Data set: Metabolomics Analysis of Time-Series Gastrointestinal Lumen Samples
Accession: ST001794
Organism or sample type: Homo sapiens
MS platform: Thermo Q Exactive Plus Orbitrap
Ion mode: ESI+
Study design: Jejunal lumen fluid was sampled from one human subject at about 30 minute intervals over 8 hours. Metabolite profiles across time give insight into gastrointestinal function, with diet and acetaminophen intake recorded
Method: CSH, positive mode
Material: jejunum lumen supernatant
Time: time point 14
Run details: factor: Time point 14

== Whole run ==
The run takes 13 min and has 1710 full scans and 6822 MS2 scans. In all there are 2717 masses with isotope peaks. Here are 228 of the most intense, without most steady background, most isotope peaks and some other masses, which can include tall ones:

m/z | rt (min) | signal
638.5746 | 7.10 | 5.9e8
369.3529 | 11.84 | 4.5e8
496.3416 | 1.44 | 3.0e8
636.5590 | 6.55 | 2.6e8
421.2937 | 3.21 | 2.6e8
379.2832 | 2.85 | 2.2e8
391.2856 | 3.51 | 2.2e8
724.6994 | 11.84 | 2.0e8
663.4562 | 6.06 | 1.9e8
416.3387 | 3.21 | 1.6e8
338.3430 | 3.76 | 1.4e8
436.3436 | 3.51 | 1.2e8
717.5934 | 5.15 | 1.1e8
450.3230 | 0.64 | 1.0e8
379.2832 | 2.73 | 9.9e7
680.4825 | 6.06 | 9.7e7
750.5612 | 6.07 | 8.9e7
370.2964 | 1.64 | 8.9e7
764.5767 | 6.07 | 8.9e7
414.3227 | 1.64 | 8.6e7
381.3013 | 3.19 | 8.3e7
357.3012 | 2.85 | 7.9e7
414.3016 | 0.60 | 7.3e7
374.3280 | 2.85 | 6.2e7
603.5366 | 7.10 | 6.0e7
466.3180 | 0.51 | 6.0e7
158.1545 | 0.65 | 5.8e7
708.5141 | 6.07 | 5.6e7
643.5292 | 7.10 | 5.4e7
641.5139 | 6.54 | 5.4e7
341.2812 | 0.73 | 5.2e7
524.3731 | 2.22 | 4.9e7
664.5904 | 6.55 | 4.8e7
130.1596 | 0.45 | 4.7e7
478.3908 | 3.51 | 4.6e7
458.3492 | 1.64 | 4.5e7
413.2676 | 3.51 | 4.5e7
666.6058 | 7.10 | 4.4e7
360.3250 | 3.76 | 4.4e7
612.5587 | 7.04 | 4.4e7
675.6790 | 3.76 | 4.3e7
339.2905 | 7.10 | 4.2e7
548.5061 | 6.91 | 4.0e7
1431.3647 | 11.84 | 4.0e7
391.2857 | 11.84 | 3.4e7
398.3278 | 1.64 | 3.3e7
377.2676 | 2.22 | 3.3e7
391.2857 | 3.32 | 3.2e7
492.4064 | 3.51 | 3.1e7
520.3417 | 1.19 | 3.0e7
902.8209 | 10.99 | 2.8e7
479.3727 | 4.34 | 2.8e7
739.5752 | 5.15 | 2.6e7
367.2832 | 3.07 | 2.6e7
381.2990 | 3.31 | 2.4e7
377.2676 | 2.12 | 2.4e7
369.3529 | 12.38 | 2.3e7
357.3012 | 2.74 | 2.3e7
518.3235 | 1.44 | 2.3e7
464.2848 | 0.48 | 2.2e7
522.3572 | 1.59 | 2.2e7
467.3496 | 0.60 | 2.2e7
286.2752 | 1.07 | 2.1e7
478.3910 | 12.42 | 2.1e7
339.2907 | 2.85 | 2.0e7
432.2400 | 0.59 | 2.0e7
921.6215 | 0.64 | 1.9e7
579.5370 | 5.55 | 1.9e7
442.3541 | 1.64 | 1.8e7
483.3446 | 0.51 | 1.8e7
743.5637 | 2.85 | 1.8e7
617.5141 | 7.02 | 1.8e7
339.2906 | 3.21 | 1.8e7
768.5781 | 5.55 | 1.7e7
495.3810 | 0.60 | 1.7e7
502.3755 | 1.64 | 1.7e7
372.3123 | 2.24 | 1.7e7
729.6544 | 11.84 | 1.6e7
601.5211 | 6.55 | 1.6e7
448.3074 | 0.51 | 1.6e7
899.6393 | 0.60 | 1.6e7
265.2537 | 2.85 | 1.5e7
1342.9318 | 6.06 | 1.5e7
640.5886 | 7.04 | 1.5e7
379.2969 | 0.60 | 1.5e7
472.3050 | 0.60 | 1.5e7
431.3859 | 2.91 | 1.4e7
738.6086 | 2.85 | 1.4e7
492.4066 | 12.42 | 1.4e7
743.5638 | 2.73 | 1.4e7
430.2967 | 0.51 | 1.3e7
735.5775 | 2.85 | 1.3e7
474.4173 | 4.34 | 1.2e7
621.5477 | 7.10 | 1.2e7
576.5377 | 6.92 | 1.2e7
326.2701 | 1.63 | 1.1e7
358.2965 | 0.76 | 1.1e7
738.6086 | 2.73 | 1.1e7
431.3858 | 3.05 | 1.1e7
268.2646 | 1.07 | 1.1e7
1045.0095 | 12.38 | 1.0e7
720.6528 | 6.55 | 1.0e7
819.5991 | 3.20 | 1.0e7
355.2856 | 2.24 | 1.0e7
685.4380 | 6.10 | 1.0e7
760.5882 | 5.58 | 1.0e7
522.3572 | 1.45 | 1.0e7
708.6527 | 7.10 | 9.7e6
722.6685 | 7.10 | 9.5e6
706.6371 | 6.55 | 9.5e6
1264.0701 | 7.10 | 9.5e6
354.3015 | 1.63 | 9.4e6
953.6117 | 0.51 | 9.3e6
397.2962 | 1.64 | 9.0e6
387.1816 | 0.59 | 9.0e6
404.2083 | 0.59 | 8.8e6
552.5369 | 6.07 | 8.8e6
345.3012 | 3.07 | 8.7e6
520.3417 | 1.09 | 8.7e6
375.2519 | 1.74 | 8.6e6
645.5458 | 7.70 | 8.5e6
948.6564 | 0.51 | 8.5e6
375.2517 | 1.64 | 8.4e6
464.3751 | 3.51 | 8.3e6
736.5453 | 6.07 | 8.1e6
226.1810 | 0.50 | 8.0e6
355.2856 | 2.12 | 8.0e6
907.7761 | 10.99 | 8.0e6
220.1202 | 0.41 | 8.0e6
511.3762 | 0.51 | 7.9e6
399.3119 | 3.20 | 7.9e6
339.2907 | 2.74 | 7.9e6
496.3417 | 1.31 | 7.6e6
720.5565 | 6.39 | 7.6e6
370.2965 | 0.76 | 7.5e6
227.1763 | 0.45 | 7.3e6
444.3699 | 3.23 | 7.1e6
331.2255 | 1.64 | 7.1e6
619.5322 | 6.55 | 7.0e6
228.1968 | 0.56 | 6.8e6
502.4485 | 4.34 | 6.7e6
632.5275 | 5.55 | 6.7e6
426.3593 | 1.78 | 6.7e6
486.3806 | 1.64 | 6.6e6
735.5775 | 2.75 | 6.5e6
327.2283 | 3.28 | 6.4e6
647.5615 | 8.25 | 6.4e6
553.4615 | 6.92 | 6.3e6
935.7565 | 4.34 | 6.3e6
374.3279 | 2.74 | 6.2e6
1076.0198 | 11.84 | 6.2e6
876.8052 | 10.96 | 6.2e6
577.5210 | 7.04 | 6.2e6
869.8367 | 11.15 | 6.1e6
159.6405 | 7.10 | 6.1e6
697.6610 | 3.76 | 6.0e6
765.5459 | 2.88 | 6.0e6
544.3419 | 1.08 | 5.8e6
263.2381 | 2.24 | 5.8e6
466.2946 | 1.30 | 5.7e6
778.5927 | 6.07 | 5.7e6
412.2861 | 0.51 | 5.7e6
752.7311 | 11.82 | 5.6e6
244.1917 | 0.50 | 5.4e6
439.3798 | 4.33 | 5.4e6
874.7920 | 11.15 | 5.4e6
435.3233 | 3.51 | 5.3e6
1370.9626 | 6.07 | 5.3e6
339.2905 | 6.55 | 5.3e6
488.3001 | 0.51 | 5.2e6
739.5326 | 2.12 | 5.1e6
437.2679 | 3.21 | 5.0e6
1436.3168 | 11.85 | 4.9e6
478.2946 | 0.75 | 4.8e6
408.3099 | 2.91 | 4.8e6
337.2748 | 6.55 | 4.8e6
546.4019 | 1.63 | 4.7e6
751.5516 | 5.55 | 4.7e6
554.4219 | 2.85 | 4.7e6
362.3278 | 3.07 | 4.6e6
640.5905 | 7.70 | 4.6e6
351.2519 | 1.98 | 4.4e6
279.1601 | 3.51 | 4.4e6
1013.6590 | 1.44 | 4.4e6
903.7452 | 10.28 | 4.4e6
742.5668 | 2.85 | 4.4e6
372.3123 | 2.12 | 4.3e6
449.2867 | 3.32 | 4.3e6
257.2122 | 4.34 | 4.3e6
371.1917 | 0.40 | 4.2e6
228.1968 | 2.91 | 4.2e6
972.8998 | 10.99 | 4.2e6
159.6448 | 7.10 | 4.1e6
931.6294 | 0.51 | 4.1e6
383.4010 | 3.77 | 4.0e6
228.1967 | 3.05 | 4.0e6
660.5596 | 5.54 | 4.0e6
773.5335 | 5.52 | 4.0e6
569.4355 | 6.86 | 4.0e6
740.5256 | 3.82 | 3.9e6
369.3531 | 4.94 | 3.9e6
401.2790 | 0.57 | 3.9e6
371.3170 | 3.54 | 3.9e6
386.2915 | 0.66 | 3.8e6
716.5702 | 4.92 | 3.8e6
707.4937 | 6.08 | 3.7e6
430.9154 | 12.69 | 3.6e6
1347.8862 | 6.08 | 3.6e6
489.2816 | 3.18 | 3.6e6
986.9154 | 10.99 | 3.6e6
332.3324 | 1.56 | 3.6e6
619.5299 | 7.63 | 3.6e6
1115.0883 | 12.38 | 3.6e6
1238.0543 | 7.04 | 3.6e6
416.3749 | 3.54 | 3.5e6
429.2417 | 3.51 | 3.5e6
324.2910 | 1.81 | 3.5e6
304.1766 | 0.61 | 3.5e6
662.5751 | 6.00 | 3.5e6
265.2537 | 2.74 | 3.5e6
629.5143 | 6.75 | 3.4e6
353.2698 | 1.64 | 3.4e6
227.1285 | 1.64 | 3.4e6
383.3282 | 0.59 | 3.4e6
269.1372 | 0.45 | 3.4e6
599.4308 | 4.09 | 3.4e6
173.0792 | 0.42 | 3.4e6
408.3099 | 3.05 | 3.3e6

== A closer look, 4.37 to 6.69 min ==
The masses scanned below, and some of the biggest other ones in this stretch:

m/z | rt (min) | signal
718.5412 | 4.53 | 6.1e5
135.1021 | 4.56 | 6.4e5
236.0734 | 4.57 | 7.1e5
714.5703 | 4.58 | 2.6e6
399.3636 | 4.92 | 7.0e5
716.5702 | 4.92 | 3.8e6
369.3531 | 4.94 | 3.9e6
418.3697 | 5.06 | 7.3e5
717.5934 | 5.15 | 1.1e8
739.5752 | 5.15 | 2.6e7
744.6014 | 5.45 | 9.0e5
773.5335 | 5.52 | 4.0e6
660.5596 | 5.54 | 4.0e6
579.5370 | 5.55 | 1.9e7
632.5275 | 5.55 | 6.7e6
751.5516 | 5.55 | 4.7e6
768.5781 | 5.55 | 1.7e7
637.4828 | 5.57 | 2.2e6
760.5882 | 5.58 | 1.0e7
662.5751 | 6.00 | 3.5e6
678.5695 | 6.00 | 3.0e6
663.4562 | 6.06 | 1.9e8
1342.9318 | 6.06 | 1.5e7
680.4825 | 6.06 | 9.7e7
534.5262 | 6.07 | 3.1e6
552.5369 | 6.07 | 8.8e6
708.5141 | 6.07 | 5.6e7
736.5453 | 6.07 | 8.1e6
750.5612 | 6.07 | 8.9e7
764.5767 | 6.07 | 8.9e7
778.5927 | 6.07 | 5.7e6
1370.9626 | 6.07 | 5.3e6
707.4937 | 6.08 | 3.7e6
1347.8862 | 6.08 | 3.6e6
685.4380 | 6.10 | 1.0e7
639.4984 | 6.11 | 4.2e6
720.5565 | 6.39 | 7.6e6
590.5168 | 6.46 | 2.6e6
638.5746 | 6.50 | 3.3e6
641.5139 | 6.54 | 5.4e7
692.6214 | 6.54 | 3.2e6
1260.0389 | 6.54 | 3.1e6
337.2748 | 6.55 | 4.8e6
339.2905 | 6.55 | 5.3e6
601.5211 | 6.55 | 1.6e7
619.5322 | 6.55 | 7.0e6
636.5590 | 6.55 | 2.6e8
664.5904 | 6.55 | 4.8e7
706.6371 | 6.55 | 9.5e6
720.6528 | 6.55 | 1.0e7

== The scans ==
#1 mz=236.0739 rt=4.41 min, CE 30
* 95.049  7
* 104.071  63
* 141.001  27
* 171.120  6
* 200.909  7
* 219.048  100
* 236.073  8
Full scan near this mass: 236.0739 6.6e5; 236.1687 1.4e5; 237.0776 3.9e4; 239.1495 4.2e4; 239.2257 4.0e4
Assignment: Losses from the precursor: NH3 to 219.048. By mass alone: 104.071 C4H10NO2+, 95.049 C6H7O+. Formula: undetermined. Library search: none.

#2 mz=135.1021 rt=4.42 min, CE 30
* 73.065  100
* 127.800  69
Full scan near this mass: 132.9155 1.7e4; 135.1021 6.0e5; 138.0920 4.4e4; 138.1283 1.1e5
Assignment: Likely formula C6H14O3 ([M+H]+, ion C6H15O3+). A better scan would help confirm this. (p = 0.77).
Candidates for C6H14O3 [M+H]+, with the chance of each:
2-(2-Ethoxyethoxy)ethanol, CCOCCOCCO: 24%
something else: 76%
Peak formulas, by exact mass:
m/z 73.065 C4H9O+ (C2H6O2 lost)

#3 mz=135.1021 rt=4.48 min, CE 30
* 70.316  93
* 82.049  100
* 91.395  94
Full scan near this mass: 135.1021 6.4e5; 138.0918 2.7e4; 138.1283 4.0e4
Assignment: Composition C6H15O3+; not identified further. A better scan would help confirm this. Some main peaks are unassigned, so the spectrum may be mixed.

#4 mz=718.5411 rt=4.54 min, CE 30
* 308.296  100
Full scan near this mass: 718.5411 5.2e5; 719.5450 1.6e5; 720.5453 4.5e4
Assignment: Likely formula C39H76NO8P ([M+H]+, ion C39H77NO8P+). (p = 0.82). Class: Glycerophospholipids.
Candidates for C39H76NO8P [M+H]+, with the chance of each:
CCCCCCC=CCCCCCCCCCC(=O)NCCOP(=O)(O)OCC(O)COC(=O)CCCCCCCCCCCCCCC: 22%
CCCCCCCCC=CCCCCCCCC(=O)NCCOP(=O)(O)OCC(COCCCCCCCCCCC(C)C)OC(=O)CC: 11%
CCCCCCC=CCCCCCCCCCC(=O)NCCOP(=O)(O)OCC(COCCCCCCCCCCC(C)C)OC(=O)CC: 10%
LNAPE 16:0/N-18:1, CCCCCCCCC=CCCCCCCCC(=O)NCCOP(=O)(O)OCC(O)COC(=O)CCCCCCCCCCCCCCC: 9%
CCCCCCCCC=CCCCCCCCC(=O)NCCOP(=O)(O)OCC(COCCCCCCCCCCCCCC)OC(C)=O: 8%
something else: 40%
Peak formulas, by exact mass:
m/z 308.296 C20H38NO+

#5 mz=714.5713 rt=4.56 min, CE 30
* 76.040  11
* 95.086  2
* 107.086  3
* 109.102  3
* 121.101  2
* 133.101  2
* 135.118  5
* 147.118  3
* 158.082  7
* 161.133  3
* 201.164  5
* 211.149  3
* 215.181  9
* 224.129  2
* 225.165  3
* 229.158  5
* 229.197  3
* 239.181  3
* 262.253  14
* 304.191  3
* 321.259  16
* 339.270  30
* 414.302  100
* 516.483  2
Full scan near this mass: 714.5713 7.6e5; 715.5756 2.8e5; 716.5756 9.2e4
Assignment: Likely formula C44H75NO6 ([M+H]+, ion C44H76NO6+). (p = 0.81). Class: Steroids and steroid derivatives.
Candidates for C44H75NO6 [M+H]+, with the chance of each:
CCCCCCCCC=CCCCCCCCC(=O)OC1CCC2(C)C(CCC3C2CC(O)C2(C)C(C(C)CCC(=O)NCC(=O)O)CCC32)C1 (in silico): 12%
CCCCCCCCC=CCCCCCCCC(=O)OC1CC2CC(O)CCC2(C)C2CCC3(C)C(C(C)CCC(=O)NCC(=O)O)CCC3C12 (in silico): 4%
something else: 84%
Peak formulas, by exact mass:
m/z 414.302 C26H40NO3+
m/z 339.270 C24H35O+
m/z 321.259 C24H33+
m/z 262.253 C18H32N+
m/z 215.181 C16H23+
m/z 201.164 C15H21+
m/z 158.082 C7H12NO3+
m/z 135.118 C10H15+
m/z 76.040 C2H6NO2+

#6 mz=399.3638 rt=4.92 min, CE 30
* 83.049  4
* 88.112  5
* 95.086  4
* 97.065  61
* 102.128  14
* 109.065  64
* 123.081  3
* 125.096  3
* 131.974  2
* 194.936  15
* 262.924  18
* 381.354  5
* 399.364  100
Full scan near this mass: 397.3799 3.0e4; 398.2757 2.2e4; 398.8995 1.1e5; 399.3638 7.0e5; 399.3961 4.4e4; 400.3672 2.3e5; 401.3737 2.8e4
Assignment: Likely formula C28H46O ([M+H]+, ion C28H47O+). (p = 0.93). Class: Steroids and steroid derivatives.
Peak formulas, by exact mass:
m/z 399.364 C28H47O+ (precursor)
m/z 125.096 C8H13O+
m/z 123.081 C8H11O+
m/z 109.065 C7H9O+
m/z 97.065 C6H9O+
m/z 95.086 C7H11+
m/z 83.049 C5H7O+

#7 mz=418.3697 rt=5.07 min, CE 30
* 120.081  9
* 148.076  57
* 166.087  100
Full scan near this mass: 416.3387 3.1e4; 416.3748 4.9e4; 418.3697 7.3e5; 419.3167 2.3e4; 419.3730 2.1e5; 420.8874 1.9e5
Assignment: Composition C27H48NO2+; not identified further. (p = 1.00). Class: Benzene and substituted derivatives.
Peak formulas, by exact mass:
m/z 166.087 C9H12NO2+
m/z 148.076 C9H10NO+
m/z 120.081 C8H10N+

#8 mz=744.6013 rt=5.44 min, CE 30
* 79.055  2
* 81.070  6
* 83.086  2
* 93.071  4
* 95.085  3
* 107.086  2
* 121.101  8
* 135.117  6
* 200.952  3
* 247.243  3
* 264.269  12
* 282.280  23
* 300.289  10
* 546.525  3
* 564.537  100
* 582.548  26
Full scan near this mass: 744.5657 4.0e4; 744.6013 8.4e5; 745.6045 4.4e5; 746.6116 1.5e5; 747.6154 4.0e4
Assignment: Likely formula C42H81NO9 ([M+H]+, ion C42H82NO9+). (p = 0.98). Class: Sphingolipids.
Peak formulas, by exact mass:
m/z 582.548 C36H72NO4+
m/z 564.537 C36H70NO3+
m/z 282.280 C18H36NO+
m/z 264.269 C18H34N+
m/z 135.117 C10H15+
m/z 121.101 C9H13+
m/z 93.071 C7H9+
m/z 81.070 C6H9+

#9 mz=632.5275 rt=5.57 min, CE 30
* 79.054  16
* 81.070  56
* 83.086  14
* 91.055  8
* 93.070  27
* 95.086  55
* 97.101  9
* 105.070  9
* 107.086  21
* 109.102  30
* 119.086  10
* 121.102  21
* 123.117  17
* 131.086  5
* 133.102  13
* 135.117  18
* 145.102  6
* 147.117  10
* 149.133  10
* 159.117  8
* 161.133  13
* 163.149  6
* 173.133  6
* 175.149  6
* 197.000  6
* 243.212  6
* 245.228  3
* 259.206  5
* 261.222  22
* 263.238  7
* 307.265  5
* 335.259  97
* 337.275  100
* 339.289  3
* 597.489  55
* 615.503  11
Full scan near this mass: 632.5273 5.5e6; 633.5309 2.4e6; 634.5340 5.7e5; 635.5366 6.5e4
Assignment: DG 18:2_18:3, C39H66O5, [M+NH4]+; diacylglycerol by its class-specific fragments.
Peak formulas, by exact mass:
m/z 597.489 C39H65O4+ (H2O + NH3 lost)
m/z 337.275 C21H37O3+
m/z 335.259 C21H35O3+
m/z 307.265 C20H35O2+
m/z 263.238 C18H31O+
m/z 261.222 C18H29O+
m/z 259.206 C18H27O+
m/z 243.212 C18H27+
m/z 175.149 C13H19+
m/z 173.133 C13H17+
m/z 163.149 C12H19+
m/z 161.133 C12H17+
m/z 159.117 C12H15+
m/z 149.133 C11H17+
m/z 147.117 C11H15+
m/z 145.102 C11H13+
m/z 135.117 C10H15+
m/z 133.102 C10H13+
m/z 131.086 C10H11+
m/z 123.117 C9H15+
m/z 121.102 C9H13+
m/z 119.086 C9H11+
m/z 109.102 C8H13+
m/z 107.086 C8H11+
m/z 105.070 C8H9+
m/z 97.101 C7H13+
m/z 95.086 C7H11+
m/z 93.070 C7H9+
m/z 91.055 C7H7+
m/z 83.086 C6H11+
m/z 81.070 C6H9+
m/z 79.054 C6H7+

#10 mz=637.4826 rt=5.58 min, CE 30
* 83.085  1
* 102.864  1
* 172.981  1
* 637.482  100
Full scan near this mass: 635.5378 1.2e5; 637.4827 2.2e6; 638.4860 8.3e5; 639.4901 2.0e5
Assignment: Comes out with scan 9, and together they fit one molecule, C39H66O5, as [M+NH4]+ there and [M+Na]+ here. So this ion is probably C39H66NaO5+.

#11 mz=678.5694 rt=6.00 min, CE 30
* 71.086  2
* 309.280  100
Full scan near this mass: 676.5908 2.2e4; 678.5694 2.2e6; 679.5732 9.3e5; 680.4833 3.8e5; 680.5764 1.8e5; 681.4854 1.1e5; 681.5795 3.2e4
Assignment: Likely formula C41H72O6 ([M+NH4]+, ion C41H76NO6+). (p = 0.82).
Peak formulas, by exact mass:
m/z 309.280 C20H37O2+

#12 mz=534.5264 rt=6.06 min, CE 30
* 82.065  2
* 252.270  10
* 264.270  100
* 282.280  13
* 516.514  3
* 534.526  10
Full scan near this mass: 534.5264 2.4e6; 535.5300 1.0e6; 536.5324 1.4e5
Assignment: Composition C35H68NO2+; not identified further. (p = 1.00). Class: Sphingolipids.
Peak formulas, by exact mass:
m/z 534.526 C35H68NO2+ (precursor)
m/z 282.280 C18H36NO+
m/z 264.270 C18H34N+
m/z 252.270 C17H34N+

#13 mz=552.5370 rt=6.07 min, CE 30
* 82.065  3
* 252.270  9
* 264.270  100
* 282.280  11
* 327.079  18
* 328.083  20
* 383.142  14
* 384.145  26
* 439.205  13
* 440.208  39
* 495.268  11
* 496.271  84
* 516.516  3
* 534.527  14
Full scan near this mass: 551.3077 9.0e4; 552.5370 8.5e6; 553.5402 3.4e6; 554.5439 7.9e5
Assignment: Fragments are those of a ceramide. Mass fits Cer 18:1;O2/17:0, C35H69NO3, as [M+H]+.
Peak formulas, by exact mass:
m/z 534.527 C35H68NO2+ (H2O lost)
m/z 282.280 C18H36NO+
m/z 264.270 C18H34N+
m/z 252.270 C17H34N+

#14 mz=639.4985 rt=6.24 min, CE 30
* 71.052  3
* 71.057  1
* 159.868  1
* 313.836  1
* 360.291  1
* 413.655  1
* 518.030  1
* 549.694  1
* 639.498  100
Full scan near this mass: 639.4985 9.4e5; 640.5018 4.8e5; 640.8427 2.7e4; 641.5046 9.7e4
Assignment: Composition C39H68NaO5+; not identified further. This ion alone may not settle the call.

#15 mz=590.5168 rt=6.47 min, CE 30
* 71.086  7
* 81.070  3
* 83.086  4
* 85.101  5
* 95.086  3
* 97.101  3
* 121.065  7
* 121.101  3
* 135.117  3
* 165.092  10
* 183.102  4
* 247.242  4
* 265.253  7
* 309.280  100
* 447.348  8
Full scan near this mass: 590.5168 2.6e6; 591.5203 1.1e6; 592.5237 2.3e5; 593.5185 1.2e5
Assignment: Likely formula C37H64O4 ([M+NH4]+, ion C37H68NO4+). (p = 0.97). Class: Benzene and substituted derivatives.
Peak formulas, by exact mass:
m/z 447.348 C28H47O4+
m/z 309.280 C20H37O2+
m/z 265.253 C18H33O+
m/z 165.092 C10H13O2+
m/z 121.065 C8H9O+
m/z 85.101 C6H13+
m/z 71.086 C5H11+

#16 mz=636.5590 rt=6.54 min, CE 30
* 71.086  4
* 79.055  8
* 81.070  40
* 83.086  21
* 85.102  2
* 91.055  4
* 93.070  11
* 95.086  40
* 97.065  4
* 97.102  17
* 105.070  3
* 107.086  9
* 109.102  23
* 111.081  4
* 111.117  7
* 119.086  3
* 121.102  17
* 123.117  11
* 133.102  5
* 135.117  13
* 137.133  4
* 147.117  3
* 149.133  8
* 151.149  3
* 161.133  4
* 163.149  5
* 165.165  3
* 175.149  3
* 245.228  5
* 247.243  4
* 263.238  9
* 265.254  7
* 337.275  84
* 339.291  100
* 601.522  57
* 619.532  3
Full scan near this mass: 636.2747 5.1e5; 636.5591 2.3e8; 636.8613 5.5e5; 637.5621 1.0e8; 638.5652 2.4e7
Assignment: The fragments point to diacylglycerol: DG 18:1_18:2, C39H70O5, [M+NH4]+.
Peak formulas, by exact mass:
m/z 601.522 C39H69O4+ (H2O + NH3 lost)
m/z 339.291 C21H39O3+
m/z 337.275 C21H37O3+
m/z 265.254 C18H33O+
m/z 263.238 C18H31O+
m/z 247.243 C18H31+
m/z 245.228 C18H29+
m/z 163.149 C12H19+
m/z 149.133 C11H17+
m/z 137.133 C10H17+
m/z 135.117 C10H15+
m/z 133.102 C10H13+
m/z 123.117 C9H15+
m/z 121.102 C9H13+
m/z 111.117 C8H15+
m/z 109.102 C8H13+
m/z 107.086 C8H11+
m/z 97.102 C7H13+
m/z 95.086 C7H11+
m/z 93.070 C7H9+
m/z 91.055 C7H7+
m/z 83.086 C6H11+
m/z 81.070 C6H9+
m/z 79.055 C6H7+

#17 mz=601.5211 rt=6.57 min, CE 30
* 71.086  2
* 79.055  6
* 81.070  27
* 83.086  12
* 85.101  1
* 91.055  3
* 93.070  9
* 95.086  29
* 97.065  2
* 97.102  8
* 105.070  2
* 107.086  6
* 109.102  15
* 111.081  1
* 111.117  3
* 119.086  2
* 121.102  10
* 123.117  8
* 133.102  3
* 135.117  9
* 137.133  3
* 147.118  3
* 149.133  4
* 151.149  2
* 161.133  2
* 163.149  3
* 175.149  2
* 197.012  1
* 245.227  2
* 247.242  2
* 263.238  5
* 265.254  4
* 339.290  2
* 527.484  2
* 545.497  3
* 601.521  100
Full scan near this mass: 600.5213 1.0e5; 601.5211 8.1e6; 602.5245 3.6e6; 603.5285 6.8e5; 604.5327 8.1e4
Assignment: Appears at about the same time as scan 16, and the two masses fit one molecule, C39H70O5, as [M+NH4]+ there and [M+H-H2O]+ here. That would make the ion C39H69O4+.
Peak formulas, by exact mass:
m/z 601.521 C39H69O4+ (precursor)
m/z 527.484 C36H63O2+ (C3H6O2 lost)
m/z 339.290 C21H39O3+
m/z 265.254 C18H33O+
m/z 263.238 C18H31O+
m/z 247.242 C18H31+
m/z 245.227 C18H29+
m/z 175.149 C13H19+
m/z 163.149 C12H19+
m/z 161.133 C12H17+
m/z 151.149 C11H19+
m/z 149.133 C11H17+
m/z 147.118 C11H15+
m/z 137.133 C10H17+
m/z 135.117 C10H15+
m/z 133.102 C10H13+
m/z 123.117 C9H15+
m/z 121.102 C9H13+
m/z 119.086 C9H11+
m/z 111.117 C8H15+
m/z 111.081 C7H11O+
m/z 109.102 C8H13+
m/z 107.086 C8H11+
m/z 105.070 C8H9+
m/z 97.102 C7H13+
m/z 97.065 C6H9O+
m/z 95.086 C7H11+
m/z 93.070 C7H9+
m/z 91.055 C7H7+
m/z 85.101 C6H13+
m/z 83.086 C6H11+
m/z 81.070 C6H9+
m/z 79.055 C6H7+
m/z 71.086 C5H11+

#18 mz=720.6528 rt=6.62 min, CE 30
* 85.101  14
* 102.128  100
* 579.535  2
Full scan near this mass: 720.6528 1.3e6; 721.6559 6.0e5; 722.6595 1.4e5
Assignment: Formula only (level 4): ion C45H86NO5+; adduct uncertain.
Peak formulas, by exact mass:
m/z 85.101 C6H13+

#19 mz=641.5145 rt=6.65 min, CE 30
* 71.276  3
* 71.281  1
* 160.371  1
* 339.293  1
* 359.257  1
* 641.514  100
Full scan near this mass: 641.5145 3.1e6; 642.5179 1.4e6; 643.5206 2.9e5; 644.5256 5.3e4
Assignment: Comes out with scan 16, and the two masses fit one molecule, C39H70O5, as [M+NH4]+ there and [M+Na]+ here. That would make the ion C39H70NaO5+.

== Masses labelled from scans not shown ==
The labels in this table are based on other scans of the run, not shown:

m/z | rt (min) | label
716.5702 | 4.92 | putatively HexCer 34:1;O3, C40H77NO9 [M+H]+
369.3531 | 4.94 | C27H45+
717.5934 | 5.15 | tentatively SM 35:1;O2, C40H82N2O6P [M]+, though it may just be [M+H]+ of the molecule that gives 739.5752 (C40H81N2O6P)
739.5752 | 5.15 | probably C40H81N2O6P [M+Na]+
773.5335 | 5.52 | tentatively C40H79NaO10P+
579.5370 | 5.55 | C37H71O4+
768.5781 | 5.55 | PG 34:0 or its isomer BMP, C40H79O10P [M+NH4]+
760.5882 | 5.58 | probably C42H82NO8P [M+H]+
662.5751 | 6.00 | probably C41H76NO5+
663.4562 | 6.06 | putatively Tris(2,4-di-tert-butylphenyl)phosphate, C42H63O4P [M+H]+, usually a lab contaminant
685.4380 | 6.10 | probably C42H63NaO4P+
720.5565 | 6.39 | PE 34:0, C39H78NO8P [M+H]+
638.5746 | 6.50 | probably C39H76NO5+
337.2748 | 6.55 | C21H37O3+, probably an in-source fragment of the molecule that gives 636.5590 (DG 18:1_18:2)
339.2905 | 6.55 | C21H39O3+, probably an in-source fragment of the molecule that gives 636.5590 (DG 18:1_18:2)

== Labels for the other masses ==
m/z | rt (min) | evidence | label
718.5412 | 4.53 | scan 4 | probably C39H76NO8P [M+H]+
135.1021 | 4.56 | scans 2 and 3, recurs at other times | probably C6H14O3 [M+H]+ (perhaps background, or a peak's tail)
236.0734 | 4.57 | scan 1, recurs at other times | unassigned (perhaps background, or a peak's tail)
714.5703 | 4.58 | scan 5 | probably C44H75NO6 [M+H]+
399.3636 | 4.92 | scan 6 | probably C28H46O [M+H]+
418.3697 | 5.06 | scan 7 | C27H48NO2+
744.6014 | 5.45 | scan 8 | probably C42H81NO9 [M+H]+
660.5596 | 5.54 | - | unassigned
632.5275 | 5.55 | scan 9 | DG 18:2_18:3, C39H66O5 [M+NH4]+
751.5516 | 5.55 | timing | probably [M+H]+ of the molecule that gives 768.5781 (PG 34:0 or its isomer BMP)
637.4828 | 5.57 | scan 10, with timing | probably [M+Na]+ of the molecule that gives 632.5275 (DG 18:2_18:3)
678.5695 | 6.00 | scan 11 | probably C41H72O6 [M+NH4]+
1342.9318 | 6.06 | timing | probably [2M+NH4]+ of the molecule that gives 663.4562 (putatively Tris(2,4-di-tert-butylphenyl)phosphate), usually a lab contaminant
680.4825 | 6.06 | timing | probably [M+NH4]+ of the molecule that gives 663.4562 (putatively Tris(2,4-di-tert-butylphenyl)phosphate), usually a lab contaminant
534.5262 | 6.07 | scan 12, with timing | probably [M+H-H2O]+ of the molecule that gives 552.5369 (Cer 18:1;O2/17:0)
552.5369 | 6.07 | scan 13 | Cer 18:1;O2/17:0, C35H69NO3 [M+H]+
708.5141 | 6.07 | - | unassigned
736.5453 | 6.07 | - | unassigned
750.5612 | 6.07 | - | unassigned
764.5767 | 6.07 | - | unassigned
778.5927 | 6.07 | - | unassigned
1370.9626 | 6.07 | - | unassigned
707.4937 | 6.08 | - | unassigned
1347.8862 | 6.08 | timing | probably [2M+Na]+ of the molecule that gives 663.4562 (putatively Tris(2,4-di-tert-butylphenyl)phosphate), usually a lab contaminant
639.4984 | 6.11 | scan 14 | probably C39H68NaO5+
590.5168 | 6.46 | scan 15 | probably C37H64O4 [M+NH4]+
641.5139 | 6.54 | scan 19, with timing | probably [M+Na]+ of the molecule that gives 636.5590 (DG 18:1_18:2)
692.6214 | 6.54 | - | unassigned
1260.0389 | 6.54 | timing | probably [2M+Na]+ of the molecule that gives 636.5590 (DG 18:1_18:2)
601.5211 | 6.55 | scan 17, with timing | probably [M+H-H2O]+ of the molecule that gives 636.5590 (DG 18:1_18:2)
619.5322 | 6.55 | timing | probably [M+H]+ of the molecule that gives 636.5590 (DG 18:1_18:2)
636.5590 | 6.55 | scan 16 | DG 18:1_18:2, C39H70O5 [M+NH4]+
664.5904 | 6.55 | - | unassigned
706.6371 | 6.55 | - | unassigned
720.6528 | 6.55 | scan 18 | C45H86NO5+

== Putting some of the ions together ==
- At 5.55 min, 2 masses probably come from one molecule, DG 18:2_18:3 (C39H66O5): 632.5275 [M+NH4]+ and 637.4828 [M+Na]+.
- At 5.55 min, 2 masses probably come from one molecule, PG 34:0 or its isomer BMP (C40H79O10P): 768.5781 [M+NH4]+ and 751.5516 [M+H]+.
- At 6.06 min, 4 masses probably come from one molecule, putatively Tris(2,4-di-tert-butylphenyl)phosphate (C42H63O4P), usually a lab contaminant: 663.4562 [M+H]+, 680.4825 [M+NH4]+, 1347.8862 [2M+Na]+ and 1342.9318 [2M+NH4]+.
- At 6.07 min, 2 masses probably come from one molecule, Cer 18:1;O2/17:0 (C35H69NO3): 552.5369 [M+H]+ and 534.5262 [M+H-H2O]+.
- At 6.55 min, 7 masses probably come from one molecule, DG 18:1_18:2 (C39H70O5): 636.5590 [M+NH4]+, 619.5322 [M+H]+, 641.5139 [M+Na]+, 601.5211 [M+H-H2O]+, 1260.0389 [2M+Na]+, 337.2748 fragment and 339.2905 fragment.